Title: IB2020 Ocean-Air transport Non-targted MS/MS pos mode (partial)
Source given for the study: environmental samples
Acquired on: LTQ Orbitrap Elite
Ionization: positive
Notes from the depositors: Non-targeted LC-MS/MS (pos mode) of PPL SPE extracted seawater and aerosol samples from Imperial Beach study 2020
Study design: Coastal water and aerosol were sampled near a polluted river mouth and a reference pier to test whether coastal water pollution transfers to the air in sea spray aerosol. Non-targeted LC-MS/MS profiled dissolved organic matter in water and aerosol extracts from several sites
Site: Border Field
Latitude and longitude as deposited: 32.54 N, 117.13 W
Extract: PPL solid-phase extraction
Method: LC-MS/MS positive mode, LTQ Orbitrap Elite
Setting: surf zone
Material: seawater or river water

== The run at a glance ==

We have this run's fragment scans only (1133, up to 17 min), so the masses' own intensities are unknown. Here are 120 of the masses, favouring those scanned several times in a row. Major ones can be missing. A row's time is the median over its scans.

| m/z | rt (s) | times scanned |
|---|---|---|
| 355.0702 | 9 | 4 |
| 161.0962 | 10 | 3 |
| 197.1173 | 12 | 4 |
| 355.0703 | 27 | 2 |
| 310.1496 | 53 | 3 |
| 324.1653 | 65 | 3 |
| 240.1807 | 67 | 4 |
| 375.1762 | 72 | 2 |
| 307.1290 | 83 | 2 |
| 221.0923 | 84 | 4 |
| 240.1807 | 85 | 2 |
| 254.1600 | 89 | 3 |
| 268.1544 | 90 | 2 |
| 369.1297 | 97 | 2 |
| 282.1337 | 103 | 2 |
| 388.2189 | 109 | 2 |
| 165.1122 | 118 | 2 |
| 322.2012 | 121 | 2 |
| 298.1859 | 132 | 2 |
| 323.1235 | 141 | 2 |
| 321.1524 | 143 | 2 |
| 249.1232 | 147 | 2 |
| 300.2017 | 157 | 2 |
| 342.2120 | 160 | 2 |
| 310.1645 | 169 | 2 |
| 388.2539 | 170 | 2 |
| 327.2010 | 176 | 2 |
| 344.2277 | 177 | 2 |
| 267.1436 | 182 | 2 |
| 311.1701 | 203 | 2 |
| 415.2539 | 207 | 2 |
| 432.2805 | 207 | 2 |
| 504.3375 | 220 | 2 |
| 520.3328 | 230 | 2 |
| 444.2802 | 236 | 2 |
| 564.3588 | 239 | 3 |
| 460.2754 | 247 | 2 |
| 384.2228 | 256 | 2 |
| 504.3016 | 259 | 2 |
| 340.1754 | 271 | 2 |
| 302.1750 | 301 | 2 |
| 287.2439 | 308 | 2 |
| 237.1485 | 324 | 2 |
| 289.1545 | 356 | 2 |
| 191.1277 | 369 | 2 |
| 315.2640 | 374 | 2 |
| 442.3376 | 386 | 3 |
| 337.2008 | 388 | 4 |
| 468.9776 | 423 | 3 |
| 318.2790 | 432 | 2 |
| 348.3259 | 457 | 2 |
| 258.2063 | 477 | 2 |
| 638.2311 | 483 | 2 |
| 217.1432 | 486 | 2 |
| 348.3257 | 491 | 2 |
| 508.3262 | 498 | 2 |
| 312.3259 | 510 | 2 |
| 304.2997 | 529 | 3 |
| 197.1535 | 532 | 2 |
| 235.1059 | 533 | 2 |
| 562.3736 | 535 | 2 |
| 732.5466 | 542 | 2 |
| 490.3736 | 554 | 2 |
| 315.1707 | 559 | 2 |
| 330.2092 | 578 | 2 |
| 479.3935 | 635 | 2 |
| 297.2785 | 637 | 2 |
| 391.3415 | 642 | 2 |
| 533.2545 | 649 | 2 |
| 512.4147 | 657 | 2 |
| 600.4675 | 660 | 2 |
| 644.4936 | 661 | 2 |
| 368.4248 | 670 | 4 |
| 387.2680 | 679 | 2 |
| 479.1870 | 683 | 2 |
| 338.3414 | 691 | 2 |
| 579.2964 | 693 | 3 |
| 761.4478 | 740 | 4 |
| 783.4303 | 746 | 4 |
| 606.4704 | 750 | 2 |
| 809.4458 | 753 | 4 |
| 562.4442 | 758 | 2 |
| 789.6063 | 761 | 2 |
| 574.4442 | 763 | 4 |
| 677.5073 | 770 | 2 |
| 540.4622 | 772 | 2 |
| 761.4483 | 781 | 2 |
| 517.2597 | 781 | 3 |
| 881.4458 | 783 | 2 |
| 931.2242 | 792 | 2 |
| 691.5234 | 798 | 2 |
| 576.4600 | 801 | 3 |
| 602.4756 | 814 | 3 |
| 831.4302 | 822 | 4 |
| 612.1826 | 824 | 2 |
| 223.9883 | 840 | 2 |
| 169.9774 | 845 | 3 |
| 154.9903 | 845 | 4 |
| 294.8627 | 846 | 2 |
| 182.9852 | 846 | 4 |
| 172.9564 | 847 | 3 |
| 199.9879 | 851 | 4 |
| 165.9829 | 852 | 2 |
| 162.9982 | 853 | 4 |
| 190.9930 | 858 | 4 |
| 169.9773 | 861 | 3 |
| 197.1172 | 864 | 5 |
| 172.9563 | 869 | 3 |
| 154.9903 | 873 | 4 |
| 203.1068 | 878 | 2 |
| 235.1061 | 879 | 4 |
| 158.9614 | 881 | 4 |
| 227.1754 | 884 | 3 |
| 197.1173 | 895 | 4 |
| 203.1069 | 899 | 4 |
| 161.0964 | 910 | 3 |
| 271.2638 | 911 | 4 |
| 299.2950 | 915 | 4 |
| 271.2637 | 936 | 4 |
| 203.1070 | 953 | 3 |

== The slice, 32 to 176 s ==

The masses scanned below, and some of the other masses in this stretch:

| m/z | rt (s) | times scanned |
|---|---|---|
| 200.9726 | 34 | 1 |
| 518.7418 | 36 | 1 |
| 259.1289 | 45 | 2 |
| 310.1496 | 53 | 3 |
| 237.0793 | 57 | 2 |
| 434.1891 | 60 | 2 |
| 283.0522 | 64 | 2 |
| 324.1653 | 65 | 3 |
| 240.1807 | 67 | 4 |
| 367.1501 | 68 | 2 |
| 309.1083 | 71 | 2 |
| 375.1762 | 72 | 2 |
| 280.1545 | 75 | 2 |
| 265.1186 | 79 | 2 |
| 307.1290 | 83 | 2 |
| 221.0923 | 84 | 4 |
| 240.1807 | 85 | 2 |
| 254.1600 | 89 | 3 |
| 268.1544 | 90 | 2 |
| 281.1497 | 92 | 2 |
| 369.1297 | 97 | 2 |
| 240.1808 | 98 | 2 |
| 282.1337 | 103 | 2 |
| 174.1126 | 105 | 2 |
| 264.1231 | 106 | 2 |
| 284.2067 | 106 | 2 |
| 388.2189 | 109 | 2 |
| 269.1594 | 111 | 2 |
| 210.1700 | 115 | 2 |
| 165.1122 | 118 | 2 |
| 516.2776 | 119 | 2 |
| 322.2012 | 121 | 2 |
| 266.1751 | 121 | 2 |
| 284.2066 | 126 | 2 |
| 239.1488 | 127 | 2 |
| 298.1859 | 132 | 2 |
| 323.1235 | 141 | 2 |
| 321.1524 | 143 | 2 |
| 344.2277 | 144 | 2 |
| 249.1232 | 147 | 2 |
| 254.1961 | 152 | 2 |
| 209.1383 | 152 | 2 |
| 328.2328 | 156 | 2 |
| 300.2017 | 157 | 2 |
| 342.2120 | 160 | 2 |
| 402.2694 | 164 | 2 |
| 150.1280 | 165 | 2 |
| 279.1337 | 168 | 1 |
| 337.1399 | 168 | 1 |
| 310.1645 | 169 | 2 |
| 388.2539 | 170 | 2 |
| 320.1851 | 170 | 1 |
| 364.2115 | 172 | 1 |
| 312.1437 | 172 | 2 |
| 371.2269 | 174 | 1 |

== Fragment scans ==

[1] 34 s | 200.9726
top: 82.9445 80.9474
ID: Reads as inorganic or metal-containing ion. A better scan would help confirm this. (p = 0.75)

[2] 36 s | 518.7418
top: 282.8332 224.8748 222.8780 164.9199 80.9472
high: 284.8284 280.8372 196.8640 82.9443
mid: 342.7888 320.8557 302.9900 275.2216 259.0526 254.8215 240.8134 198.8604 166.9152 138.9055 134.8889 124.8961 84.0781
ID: Reads as inorganic or metal-containing ion. (p = 0.80)

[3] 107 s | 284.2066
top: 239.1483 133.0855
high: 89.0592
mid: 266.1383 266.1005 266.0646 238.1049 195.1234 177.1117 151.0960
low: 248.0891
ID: Precursor loses C2H7N to 239.1483. Assigned product ions: 239.1483 C10H23O6+, 151.0960 C6H15O4+, 133.0855 C6H13O3+, 89.0592 C4H9O2+. [M+NH4]+ of C12H26O6; best candidate, uncertain: 3,6,9,12,15-Pentaoxaheptadecan-1-ol, CCOCCOCCOCCOCCOCCO. (p = 0.52). Likely class: Organooxygen compounds.
Structure candidates for C12H26O6 [M+NH4]+, most likely first:
  3,6,9,12,15-Pentaoxaheptadecan-1-ol, CCOCCOCCOCCOCCOCCO (0.52)
  something else (0.48)

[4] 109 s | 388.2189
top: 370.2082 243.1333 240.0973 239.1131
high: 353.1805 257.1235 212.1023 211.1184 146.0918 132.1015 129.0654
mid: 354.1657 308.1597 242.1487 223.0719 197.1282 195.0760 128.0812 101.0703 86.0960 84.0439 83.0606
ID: Precursor loses H2O to 370.2082, H2O + NH3 to 353.1805. Fragments: 370.2082 C16H28N5O5+, 240.0973 C10H14N3O4+, 239.1131 C10H15N4O3+. C16H30N5O6+; most likely C16H29N5O6 as [M+H]+. No structure assigned. (p = 0.98).
Structure candidates for C16H29N5O6 [M+H]+, most likely first:
  Gln-Gln-Leu, CC(C)CC(NC(=O)C(CCC(N)=O)NC(=O)C(N)CCC(N)=O)C(=O)O (0.28)
  Gln-Gln-Ile, CCC(C)C(NC(=O)C(CCC(N)=O)NC(=O)C(N)CCC(N)=O)C(=O)O (0.15)
  something else (0.57)

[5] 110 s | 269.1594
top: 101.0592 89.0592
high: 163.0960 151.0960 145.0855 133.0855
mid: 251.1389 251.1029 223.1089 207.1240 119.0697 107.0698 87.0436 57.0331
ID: Fragments with one fitting formula: 163.0960 C7H15O4+, 151.0960 C6H15O4+, 133.0855 C6H13O3+, 107.0698 C4H11O3+, 89.0592 C4H9O2+. Often a marker: 133.0855 (polyethylene glycol unit), 89.0592 (polyethylene glycol unit); isomers are possible. Formula candidates: C11H25O7+, score 0.75. Top candidate: [M+H]+ of C11H24O7.

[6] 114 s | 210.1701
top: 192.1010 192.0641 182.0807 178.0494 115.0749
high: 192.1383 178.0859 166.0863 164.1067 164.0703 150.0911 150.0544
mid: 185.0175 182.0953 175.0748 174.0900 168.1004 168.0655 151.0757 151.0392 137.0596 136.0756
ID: Ion formula probably C9H24NO4+. This ion alone may not settle the call.

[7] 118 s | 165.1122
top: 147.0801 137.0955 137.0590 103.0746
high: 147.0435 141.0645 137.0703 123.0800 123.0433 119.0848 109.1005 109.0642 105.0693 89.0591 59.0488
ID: [M+H]+ of C7H16O4; best candidate, uncertain: Triethylene glycol monomethyl ether, COCCOCCOCCO.

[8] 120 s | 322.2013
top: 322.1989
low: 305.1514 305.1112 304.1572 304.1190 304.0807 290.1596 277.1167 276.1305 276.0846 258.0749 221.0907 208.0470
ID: Ion formula probably C18H28NO4+. The call may need more than this one scan.

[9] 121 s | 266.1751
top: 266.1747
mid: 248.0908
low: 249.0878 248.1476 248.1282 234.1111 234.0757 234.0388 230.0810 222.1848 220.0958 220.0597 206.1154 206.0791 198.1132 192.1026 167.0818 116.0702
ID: Precursor loses CO2 to 222.1848. Ion formula probably C15H24NO3+. A better scan would help confirm this.

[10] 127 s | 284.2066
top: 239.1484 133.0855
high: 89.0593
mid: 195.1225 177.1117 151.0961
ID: Precursor loses C2H7N to 239.1484. [M+NH4]+ of C12H26O6; best candidate, uncertain: 3,6,9,12,15-Pentaoxaheptadecan-1-ol, CCOCCOCCOCCOCCOCCO. (p = 0.54). Likely class: Organooxygen compounds.
Structure candidates for C12H26O6 [M+NH4]+, most likely first:
  3,6,9,12,15-Pentaoxaheptadecan-1-ol, CCOCCOCCOCCOCCOCCO (0.54)
  something else (0.46)

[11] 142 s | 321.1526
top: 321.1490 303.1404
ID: Precursor loses H2O to 303.1404. Ion formula probably C17H22NO5+. The selected precursor is its M+1 isotope peak.

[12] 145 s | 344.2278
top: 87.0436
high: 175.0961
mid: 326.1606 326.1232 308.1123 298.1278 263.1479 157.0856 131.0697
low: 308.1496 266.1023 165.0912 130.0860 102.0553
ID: Assigned ions: 175.0961 C8H15O4+, 157.0856 C8H13O3+, 131.0697 C6H11O3+, 87.0436 C4H7O2+. Ion formula probably C14H34NO8+. (p = 0.50)

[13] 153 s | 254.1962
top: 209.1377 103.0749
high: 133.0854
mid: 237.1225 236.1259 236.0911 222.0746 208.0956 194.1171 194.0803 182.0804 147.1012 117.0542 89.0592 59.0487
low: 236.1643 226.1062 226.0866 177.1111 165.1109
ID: Precursor loses C2H7N to 209.1377. C11H28NO5+; most likely C11H24O5 as [M+NH4]+. No structure assigned. (p = 0.80). Likely class: Organooxygen compounds.
Structure candidates for C11H24O5 [M+NH4]+, most likely first:
  1-[2-[2-(2-ethoxyethoxy)ethoxy]ethoxy]-2-methoxyethane, CCOCCOCCOCCOCCOC (0.15)
  something else (0.85)

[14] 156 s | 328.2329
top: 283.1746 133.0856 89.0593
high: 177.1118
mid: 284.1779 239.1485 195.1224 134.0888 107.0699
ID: Precursor loses C2H7N to 283.1746. Peaks explained: 283.1746 C12H27O7+, 177.1118 C8H17O4+, 133.0856 C6H13O3+, 89.0593 C4H9O2+. C14H34NO7+; most likely C14H30O7 as [M+NH4]+. No structure assigned. (p = 0.90). Likely class: Organooxygen compounds.
Structure candidates for C14H30O7 [M+NH4]+, most likely first:
  CCOCCOCCOCCOCCOCCOCCO (0.61)
  something else (0.39)

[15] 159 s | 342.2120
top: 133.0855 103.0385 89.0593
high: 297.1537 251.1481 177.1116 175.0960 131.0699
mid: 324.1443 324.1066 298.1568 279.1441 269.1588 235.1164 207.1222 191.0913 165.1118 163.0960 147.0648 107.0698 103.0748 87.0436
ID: Precursor loses C2H7N to 297.1537, C3H9NO2 to 251.1481. [M+NH4]+ of C14H28O8; a weak lead is CCOC(=O)COCCOCCOCCOCCOCCO or something close to it. (p = 0.51).
Structure candidates for C14H28O8 [M+NH4]+, most likely first:
  CCOC(=O)COCCOCCOCCOCCOCCO (0.42)
  something else (0.58)

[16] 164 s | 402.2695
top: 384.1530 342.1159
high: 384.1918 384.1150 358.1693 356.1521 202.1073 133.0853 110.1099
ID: Ion formula probably C17H40NO9+. A better scan would help confirm this.

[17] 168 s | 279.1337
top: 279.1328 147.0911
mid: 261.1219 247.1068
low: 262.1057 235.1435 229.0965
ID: Precursor loses H2O to 261.1219, CH4O to 247.1068, C5H8O4 to 147.0911. [M+H]+ of C14H18N2O4, probably alpha-ribazole, Cc1cc2ncn(C3OC(CO)C(O)C3O)c2cc1C. (p = 0.79). Likely class: Nucleoside and nucleotide analogues.
Structure candidates for C14H18N2O4 [M+H]+, most likely first:
  alpha-ribazole, Cc1cc2ncn(C3OC(CO)C(O)C3O)c2cc1C (0.79)
  something else (0.21)

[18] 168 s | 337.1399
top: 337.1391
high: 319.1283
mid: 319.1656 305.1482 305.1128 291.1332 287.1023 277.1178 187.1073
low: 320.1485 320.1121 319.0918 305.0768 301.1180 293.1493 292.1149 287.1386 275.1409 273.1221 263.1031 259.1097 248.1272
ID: Precursor loses H2O to 319.1283, CH4O to 305.1128, CH2O2 to 291.1332, C2H4O2 to 277.1178. Peaks explained: 319.1283 C16H19N2O5+, 305.1128 C15H17N2O5+, 291.1332 C15H19N2O4+, 287.1023 C15H15N2O4+, 277.1178 C14H17N2O4+, 187.1073 C8H15N2O3+. Ion formula probably C16H21N2O6+. (p = 0.81)

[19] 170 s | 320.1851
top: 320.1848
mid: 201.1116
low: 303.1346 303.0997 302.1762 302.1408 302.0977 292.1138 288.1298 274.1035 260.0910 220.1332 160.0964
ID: Fragments with one fitting formula: 160.0964 C7H14NO3+. Formula candidates: C18H26NO4+, score 0.52. Top candidate: [M+H]+ of C18H25NO4.

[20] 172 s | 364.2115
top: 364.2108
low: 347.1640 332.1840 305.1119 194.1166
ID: Precursor loses CH4O to 332.1840. The ion is C20H30NO5+. A better scan would help confirm this. (p = 0.95)

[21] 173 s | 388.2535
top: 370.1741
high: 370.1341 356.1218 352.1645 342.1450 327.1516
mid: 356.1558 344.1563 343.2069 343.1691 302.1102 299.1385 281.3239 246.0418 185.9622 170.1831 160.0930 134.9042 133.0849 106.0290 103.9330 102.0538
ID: Ion formula probably C16H38NO9+. A better scan would help confirm this.

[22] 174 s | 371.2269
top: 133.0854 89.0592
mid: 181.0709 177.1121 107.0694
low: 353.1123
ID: Fragments with one fitting formula: 133.0854 C6H13O3+, 107.0694 C4H11O3+, 89.0592 C4H9O2+. Often a marker: 133.0854 (polyethylene glycol unit), 89.0592 (polyethylene glycol unit); isomers are possible. Formula candidates: C16H35O9+, score 0.74. Top candidate: [M+H]+ of C16H34O9.

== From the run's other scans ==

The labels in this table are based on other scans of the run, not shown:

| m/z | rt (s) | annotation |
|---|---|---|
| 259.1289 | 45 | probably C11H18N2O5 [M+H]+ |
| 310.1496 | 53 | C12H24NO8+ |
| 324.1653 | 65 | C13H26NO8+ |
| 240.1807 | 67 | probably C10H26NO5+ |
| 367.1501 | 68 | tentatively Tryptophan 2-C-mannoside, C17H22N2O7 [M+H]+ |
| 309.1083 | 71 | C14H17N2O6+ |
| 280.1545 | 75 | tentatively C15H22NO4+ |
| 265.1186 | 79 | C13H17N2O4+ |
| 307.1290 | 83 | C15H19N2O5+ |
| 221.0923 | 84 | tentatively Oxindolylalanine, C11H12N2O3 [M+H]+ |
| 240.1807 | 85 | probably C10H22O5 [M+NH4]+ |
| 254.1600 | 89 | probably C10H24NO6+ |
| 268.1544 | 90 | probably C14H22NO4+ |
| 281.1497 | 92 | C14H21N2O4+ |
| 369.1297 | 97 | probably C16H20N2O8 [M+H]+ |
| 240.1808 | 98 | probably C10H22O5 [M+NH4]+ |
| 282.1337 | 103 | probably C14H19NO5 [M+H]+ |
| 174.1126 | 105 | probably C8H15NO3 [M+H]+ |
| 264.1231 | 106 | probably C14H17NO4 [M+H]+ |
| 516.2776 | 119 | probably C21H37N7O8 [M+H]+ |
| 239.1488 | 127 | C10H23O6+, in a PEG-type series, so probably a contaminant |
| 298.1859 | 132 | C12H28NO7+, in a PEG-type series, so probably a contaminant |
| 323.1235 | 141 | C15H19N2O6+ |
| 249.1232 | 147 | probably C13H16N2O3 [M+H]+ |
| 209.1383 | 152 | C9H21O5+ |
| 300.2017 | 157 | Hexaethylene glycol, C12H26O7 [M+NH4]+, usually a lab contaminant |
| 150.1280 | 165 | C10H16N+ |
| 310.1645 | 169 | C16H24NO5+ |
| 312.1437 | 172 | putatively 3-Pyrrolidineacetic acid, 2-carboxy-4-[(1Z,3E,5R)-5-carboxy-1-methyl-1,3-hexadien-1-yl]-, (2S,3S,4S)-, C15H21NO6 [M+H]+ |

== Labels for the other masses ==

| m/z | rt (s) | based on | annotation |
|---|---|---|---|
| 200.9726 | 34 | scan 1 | probably an inorganic or metal-containing ion |
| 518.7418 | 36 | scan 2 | probably an inorganic or metal-containing ion |
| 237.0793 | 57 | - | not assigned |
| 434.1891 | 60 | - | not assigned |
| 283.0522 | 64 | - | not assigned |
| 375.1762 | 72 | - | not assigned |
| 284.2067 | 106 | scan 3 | tentatively 3,6,9,12,15-Pentaoxaheptadecan-1-ol, C12H26O6 [M+NH4]+, usually a lab contaminant |
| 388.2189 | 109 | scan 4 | probably C16H29N5O6 [M+H]+ |
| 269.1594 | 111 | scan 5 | not assigned |
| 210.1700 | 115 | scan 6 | tentatively C9H24NO4+ |
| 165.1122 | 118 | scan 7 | tentatively Triethylene glycol monomethyl ether, C7H16O4 [M+H]+, usually a lab contaminant |
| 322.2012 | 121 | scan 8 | tentatively C18H28NO4+ |
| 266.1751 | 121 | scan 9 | tentatively C15H24NO3+ |
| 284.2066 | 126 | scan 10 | tentatively 3,6,9,12,15-Pentaoxaheptadecan-1-ol, C12H26O6 [M+NH4]+, usually a lab contaminant |
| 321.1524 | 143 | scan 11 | perhaps an isotope peak of C17H22NO5+ |
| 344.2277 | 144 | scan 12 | tentatively C14H34NO8+ |
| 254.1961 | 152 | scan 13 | probably C11H24O5 [M+NH4]+ |
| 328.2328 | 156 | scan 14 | probably C14H30O7 [M+NH4]+ |
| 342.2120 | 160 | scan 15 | tentatively CCOC(=O)COCCOCCOCCOCCOCCO or an isomer, C14H28O8 [M+NH4]+, usually a lab contaminant |
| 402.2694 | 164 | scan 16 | tentatively C17H40NO9+ |
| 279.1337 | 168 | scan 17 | likely alpha-ribazole, C14H18N2O4 [M+H]+ |
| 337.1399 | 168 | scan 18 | tentatively C16H21N2O6+ |
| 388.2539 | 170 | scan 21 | tentatively C16H38NO9+ |
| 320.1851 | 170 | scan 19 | not assigned |
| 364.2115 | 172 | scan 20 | probably C20H30NO5+ |
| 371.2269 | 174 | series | likely an ethoxylated polymer, one of a series 44.026 Da apart in neutral mass |